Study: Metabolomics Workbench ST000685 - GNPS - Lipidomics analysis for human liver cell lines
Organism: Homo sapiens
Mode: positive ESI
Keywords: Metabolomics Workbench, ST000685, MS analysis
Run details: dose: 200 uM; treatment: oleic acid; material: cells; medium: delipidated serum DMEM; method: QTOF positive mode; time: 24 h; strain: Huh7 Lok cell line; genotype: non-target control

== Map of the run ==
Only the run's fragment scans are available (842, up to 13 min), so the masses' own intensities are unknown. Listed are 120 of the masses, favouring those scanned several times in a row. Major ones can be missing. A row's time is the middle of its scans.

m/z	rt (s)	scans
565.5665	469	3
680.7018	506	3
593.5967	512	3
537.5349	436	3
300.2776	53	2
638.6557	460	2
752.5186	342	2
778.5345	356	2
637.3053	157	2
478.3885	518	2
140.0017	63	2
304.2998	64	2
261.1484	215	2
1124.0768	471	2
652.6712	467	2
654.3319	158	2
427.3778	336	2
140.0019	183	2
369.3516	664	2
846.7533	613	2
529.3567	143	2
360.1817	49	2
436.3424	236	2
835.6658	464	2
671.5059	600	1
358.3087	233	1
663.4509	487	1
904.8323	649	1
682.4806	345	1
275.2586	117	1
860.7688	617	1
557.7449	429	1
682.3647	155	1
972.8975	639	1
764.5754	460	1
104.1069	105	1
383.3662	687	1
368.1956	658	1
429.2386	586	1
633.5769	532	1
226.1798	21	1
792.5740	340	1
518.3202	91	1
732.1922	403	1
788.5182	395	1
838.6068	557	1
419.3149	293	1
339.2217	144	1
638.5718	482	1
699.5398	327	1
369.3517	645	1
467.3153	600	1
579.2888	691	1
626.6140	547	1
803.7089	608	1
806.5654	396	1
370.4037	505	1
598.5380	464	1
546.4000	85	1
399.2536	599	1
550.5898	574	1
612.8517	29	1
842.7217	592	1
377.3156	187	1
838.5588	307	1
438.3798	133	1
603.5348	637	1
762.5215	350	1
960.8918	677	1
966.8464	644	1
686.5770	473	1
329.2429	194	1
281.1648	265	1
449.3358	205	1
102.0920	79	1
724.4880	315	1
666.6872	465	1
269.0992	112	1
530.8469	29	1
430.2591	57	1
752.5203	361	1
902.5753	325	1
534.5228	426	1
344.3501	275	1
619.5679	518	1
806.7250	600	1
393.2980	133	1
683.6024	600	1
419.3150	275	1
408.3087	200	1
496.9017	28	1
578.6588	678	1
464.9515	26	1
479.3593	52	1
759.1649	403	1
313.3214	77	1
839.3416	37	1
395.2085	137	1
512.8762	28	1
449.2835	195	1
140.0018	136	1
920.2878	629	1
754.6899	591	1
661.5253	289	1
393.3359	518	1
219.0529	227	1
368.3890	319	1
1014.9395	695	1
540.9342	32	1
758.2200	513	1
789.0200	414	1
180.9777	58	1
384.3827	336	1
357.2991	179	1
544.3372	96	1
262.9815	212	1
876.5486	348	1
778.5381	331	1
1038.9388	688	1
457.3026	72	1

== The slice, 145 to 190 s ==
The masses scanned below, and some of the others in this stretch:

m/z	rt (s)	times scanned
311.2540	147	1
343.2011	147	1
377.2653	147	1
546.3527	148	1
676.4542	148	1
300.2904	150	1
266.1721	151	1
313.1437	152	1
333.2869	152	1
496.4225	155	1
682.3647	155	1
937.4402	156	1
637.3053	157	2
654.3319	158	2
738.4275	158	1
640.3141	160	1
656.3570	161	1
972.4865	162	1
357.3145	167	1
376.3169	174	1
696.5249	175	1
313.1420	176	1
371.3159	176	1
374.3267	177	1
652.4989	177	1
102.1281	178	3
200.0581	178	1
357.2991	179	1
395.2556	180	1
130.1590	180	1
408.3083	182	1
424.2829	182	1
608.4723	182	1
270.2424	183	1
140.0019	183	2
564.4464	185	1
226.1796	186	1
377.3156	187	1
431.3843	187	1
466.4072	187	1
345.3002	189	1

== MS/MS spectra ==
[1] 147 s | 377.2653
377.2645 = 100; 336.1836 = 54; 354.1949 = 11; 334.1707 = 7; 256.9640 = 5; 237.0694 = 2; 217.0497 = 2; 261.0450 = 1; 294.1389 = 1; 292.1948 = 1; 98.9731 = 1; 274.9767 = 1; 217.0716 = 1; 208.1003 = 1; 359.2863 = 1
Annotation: Tentative composition C21H38NaO4+. This ion alone may not settle the call.

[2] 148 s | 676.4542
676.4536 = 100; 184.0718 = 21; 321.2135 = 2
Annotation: Tentative composition C35H67NO9P+. A better scan would help confirm this. Estimated probability 0.80.
Annotated peaks:
  676.4536 C35H67NO9P+ precursor
  184.0718 C5H15NO4P+

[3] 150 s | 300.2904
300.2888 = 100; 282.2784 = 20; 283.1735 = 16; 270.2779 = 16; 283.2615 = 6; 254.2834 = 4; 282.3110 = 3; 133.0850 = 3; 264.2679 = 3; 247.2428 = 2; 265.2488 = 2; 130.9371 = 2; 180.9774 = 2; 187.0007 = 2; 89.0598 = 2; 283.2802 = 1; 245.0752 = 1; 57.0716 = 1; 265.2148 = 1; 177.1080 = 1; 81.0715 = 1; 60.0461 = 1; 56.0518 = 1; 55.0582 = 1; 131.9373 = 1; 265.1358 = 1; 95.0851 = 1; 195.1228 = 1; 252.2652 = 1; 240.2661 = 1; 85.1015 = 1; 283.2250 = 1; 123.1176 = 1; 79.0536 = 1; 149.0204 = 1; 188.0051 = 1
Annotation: Ion C18H38NO2+, likely [M+H]+ of C18H37NO2; structure open. A better scan would help confirm this. Estimated probability 0.73.
Annotated peaks:
  300.2888 C18H38NO2+ precursor
  283.2615 C18H35O2+ loss of NH3
  282.2784 C18H36NO+ loss of H2O
  270.2779 C17H36NO+ loss of CH2O
  264.2679 C18H34N+ loss of 2 H2O
  254.2834 C17H36N+ loss of CH2O2
  247.2428 C18H31+ loss of 2 H2O + NH3
  240.2661 C16H34N+ loss of C2H4O2
  95.0851 C7H11+
  85.1015 C6H13+
  79.0536 C6H7+

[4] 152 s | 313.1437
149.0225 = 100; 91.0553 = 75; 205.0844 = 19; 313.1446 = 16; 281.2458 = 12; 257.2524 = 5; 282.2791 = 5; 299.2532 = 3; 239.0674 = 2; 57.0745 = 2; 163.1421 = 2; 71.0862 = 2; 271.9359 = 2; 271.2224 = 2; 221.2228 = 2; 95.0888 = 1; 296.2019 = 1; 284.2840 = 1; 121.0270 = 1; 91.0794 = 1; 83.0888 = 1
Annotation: Tentative composition C19H21O4+. This ion alone may not settle the call. Estimated probability 0.68.
Annotated peaks:
  313.1446 C19H21O4+ precursor
  205.0844 C12H13O3+ loss of C7H8O
  149.0225 C8H5O3+ loss of C11H16O

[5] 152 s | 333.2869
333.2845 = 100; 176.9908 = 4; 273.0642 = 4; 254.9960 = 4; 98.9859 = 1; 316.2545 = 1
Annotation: Tentative composition C19H38N2NaO+. This ion alone may not settle the call.

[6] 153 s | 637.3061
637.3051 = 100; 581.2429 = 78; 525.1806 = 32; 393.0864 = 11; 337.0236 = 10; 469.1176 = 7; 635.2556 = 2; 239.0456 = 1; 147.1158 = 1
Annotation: Tentative composition C33H51O8P2+. This ion alone may not settle the call. Estimated probability 0.76.
Annotated peaks:
  637.3051 C33H51O8P2+ precursor
  581.2429 C29H43O8P2+ loss of C4H8
  525.1806 C25H35O8P2+ loss of C8H16
  469.1176 C21H27O8P2+ loss of C12H24
  393.0864 C15H23O8P2+

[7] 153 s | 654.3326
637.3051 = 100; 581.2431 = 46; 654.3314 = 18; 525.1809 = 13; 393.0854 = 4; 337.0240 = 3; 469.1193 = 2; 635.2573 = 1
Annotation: Tentatively CC(C)(C)c1ccc(OP2(=O)OCC3(CO2)COP(=O)(Oc2ccc(C(C)(C)C)cc2C(C)(C)C)OC3)c(C(C)(C)C)c1 (C33H50O8P2, [M+NH4]+). Estimated probability 0.63.
Annotated peaks:
  654.3314 C33H54NO8P2+ precursor
  637.3051 C33H51O8P2+ loss of NH3
  581.2431 C29H43O8P2+ loss of C4H11N
  525.1809 C25H35O8P2+ loss of C8H19N
Structure candidates for C33H50O8P2 [M+NH4]+, most likely first:
  CC(C)(C)c1ccc(OP2(=O)OCC3(CO2)COP(=O)(Oc2ccc(C(C)(C)C)cc2C(C)(C)C)OC3)c(C(C)(C)C)c1 63%
  other 37%

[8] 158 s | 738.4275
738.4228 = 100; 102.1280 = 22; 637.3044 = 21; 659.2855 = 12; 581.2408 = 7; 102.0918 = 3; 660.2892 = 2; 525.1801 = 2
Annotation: Fragments with one fitting formula: 102.1280 C6H16N+, 102.0918 C5H12NO+. No confident formula. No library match.

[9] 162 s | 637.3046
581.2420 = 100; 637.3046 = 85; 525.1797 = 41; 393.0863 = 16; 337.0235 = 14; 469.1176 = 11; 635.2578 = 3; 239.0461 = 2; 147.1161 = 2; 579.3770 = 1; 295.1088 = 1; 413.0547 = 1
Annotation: Comes out with scan 7, and together they fit one molecule, C33H50O8P2, as [M+NH4]+ there and [M+H]+ here. So this ion is probably C33H51O8P2+.
Annotated peaks:
  637.3046 C33H51O8P2+ precursor
  581.2420 C29H43O8P2+ loss of C4H8
  525.1797 C25H35O8P2+ loss of C8H16
  469.1176 C21H27O8P2+ loss of C12H24
  393.0863 C15H23O8P2+

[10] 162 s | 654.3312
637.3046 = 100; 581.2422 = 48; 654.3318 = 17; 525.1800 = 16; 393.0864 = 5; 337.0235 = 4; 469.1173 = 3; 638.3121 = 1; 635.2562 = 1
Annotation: Tentatively CC(C)(C)c1ccc(OP2(=O)OCC3(CO2)COP(=O)(Oc2ccc(C(C)(C)C)cc2C(C)(C)C)OC3)c(C(C)(C)C)c1 (C33H50O8P2, [M+NH4]+). Estimated probability 0.63.
Annotated peaks:
  654.3318 C33H54NO8P2+ precursor
  637.3046 C33H51O8P2+ loss of NH3
  581.2422 C29H43O8P2+ loss of C4H11N
  525.1800 C25H35O8P2+ loss of C8H19N
  393.0864 C15H23O8P2+
Structure candidates for C33H50O8P2 [M+NH4]+, most likely first:
  CC(C)(C)c1ccc(OP2(=O)OCC3(CO2)COP(=O)(Oc2ccc(C(C)(C)C)cc2C(C)(C)C)OC3)c(C(C)(C)C)c1 63%
  other 37%

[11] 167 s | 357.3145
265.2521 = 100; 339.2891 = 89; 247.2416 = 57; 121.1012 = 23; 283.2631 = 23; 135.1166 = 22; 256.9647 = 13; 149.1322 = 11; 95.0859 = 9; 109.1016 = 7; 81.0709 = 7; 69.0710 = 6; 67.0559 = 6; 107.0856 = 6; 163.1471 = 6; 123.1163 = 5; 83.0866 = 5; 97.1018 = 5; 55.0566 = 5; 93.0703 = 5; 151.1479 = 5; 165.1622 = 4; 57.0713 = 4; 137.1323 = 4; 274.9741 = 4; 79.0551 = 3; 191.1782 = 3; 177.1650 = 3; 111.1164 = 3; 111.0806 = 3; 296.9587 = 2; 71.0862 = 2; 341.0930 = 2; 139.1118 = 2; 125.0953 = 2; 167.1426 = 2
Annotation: Fragments with one fitting formula: 163.1471 C12H19+, 149.1322 C11H17+, 135.1166 C10H15+, 123.1163 C9H15+, 121.1012 C9H13+, 109.1016 C8H13+, 107.0856 C8H11+, 97.1018 C7H13+, 95.0859 C7H11+. No confident formula. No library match.

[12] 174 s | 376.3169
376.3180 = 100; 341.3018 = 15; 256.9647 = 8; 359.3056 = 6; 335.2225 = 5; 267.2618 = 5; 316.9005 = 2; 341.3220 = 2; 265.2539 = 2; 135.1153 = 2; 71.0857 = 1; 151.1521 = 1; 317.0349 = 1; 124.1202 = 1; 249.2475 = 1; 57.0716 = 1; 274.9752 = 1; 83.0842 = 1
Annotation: Fragments with one fitting formula: 83.0842 C6H11+, 71.0857 C5H11+. No confident formula. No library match.

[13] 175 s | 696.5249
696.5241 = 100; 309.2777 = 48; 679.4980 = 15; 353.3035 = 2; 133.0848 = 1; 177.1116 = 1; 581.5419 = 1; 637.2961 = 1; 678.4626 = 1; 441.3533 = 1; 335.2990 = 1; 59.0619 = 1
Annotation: Tentatively CCCCCCCCC=CCCCCCCCC(=O)OCCOCCOCCOCCOCCOCCOCCOCCOCCO or a related isomer (C36H70O11, [M+NH4]+). Estimated probability 0.59. Likely class: Fatty Acyls.
Annotated peaks:
  696.5241 C36H74NO11+ precursor
  679.4980 C36H71O11+ loss of NH3
  309.2777 C20H37O2+

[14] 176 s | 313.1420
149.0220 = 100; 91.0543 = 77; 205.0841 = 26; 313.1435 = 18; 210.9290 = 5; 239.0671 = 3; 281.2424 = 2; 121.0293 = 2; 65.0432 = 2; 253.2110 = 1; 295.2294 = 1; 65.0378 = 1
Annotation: Tentatively Benzyl butyl phthalate, CCCCOC(=O)c1ccccc1C(=O)OCc1ccccc1 or a related isomer (C19H20O4, [M+H]+). Estimated probability 0.51. Likely class: Benzene and substituted derivatives.
Annotated peaks:
  313.1435 C19H21O4+ precursor
  205.0841 C12H13O3+ loss of C7H8O
  149.0220 C8H5O3+ loss of C11H16O
  91.0543 C7H7+

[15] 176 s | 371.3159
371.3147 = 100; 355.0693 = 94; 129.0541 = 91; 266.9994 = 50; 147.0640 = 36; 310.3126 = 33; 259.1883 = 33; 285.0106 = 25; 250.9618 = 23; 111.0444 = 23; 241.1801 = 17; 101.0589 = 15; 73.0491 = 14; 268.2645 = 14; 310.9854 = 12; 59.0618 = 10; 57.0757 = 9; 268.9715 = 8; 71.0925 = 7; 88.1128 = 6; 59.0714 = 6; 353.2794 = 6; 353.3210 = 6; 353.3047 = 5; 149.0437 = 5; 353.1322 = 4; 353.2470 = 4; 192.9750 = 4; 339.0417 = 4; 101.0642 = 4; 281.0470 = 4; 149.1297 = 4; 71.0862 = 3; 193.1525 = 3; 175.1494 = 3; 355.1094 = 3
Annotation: Composition C22H43O4+; not identified further.

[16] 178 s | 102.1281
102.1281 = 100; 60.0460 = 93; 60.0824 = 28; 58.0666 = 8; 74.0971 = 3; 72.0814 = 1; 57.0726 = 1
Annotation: Tentative composition C6H16N+.

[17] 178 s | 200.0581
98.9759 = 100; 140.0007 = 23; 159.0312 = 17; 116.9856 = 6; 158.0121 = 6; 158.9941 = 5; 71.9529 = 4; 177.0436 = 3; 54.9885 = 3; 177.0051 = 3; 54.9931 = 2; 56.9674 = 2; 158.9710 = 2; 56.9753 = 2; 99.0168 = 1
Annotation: Reads as calcium adduct ion (CaC7H14NO3+). Estimated probability 0.58.

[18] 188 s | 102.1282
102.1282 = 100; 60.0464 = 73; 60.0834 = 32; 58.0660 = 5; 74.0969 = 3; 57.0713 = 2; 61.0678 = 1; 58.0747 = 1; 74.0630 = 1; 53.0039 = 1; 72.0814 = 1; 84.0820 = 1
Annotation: Tentative composition C6H16N+.

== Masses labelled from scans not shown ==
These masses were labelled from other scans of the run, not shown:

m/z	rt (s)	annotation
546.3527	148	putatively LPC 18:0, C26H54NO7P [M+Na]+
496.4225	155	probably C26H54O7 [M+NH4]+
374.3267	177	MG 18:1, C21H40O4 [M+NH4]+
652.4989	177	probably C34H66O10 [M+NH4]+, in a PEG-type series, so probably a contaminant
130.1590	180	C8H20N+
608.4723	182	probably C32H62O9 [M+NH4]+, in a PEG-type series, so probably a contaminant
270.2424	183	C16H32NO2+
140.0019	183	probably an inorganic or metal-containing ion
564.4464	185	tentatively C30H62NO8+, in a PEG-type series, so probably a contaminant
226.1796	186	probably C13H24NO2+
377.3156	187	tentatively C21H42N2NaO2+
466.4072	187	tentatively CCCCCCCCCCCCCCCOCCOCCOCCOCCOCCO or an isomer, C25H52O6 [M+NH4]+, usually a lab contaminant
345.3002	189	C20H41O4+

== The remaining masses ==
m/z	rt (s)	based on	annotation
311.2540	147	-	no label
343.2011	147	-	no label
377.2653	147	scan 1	tentatively C21H38NaO4+
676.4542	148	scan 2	tentatively C35H67NO9P+
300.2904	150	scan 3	probably C18H37NO2 [M+H]+
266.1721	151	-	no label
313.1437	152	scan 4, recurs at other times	tentatively C19H21O4+ (perhaps background, or a peak's tail)
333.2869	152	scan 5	tentatively C19H38N2NaO+
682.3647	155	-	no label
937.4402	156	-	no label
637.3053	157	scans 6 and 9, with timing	probably [M+H]+ of the molecule that gives 654.3319 (C33H50O8P2), usually a lab contaminant
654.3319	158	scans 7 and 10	tentatively CC(C)(C)c1ccc(OP2(=O)OCC3(CO2)COP(=O)(Oc2ccc(C(C)(C)C)cc2C(C)(C)C)OC3)c(C(C)(C)C)c1, C33H50O8P2 [M+NH4]+, usually a lab contaminant
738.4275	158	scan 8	no label
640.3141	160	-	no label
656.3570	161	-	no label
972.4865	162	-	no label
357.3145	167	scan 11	no label
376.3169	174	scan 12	no label
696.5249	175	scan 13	tentatively CCCCCCCCC=CCCCCCCCC(=O)OCCOCCOCCOCCOCCOCCOCCOCCOCCO or an isomer, C36H70O11 [M+NH4]+, usually a lab contaminant
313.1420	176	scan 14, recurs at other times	tentatively Benzyl butyl phthalate or an isomer, C19H20O4 [M+H]+, usually a lab contaminant (perhaps background, or a peak's tail)
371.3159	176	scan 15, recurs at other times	probably C22H43O4+ (perhaps background, or a peak's tail)
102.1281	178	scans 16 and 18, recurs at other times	tentatively C6H16N+ (perhaps background, or a peak's tail)
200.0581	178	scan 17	probably a calcium adduct ion
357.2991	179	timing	probably [M+H]+ of the molecule that gives 374.3267 (MG 18:1)
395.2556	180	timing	probably [M+K]+ of the molecule that gives 374.3267 (MG 18:1)
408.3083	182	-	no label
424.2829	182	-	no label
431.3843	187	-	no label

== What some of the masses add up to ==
- At 158 s, 2 masses probably come from one molecule, tentatively CC(C)(C)c1ccc(OP2(=O)OCC3(CO2)COP(=O)(Oc2ccc(C(C)(C)C)cc2C(C)(C)C)OC3)c(C(C)(C)C)c1 (C33H50O8P2), usually a lab contaminant: 654.3319 [M+NH4]+ and 637.3053 [M+H]+.
- At 177 s, 3 masses probably come from one molecule, MG 18:1 (C21H40O4): 374.3267 [M+NH4]+, 357.2991 [M+H]+ and 395.2556 [M+K]+.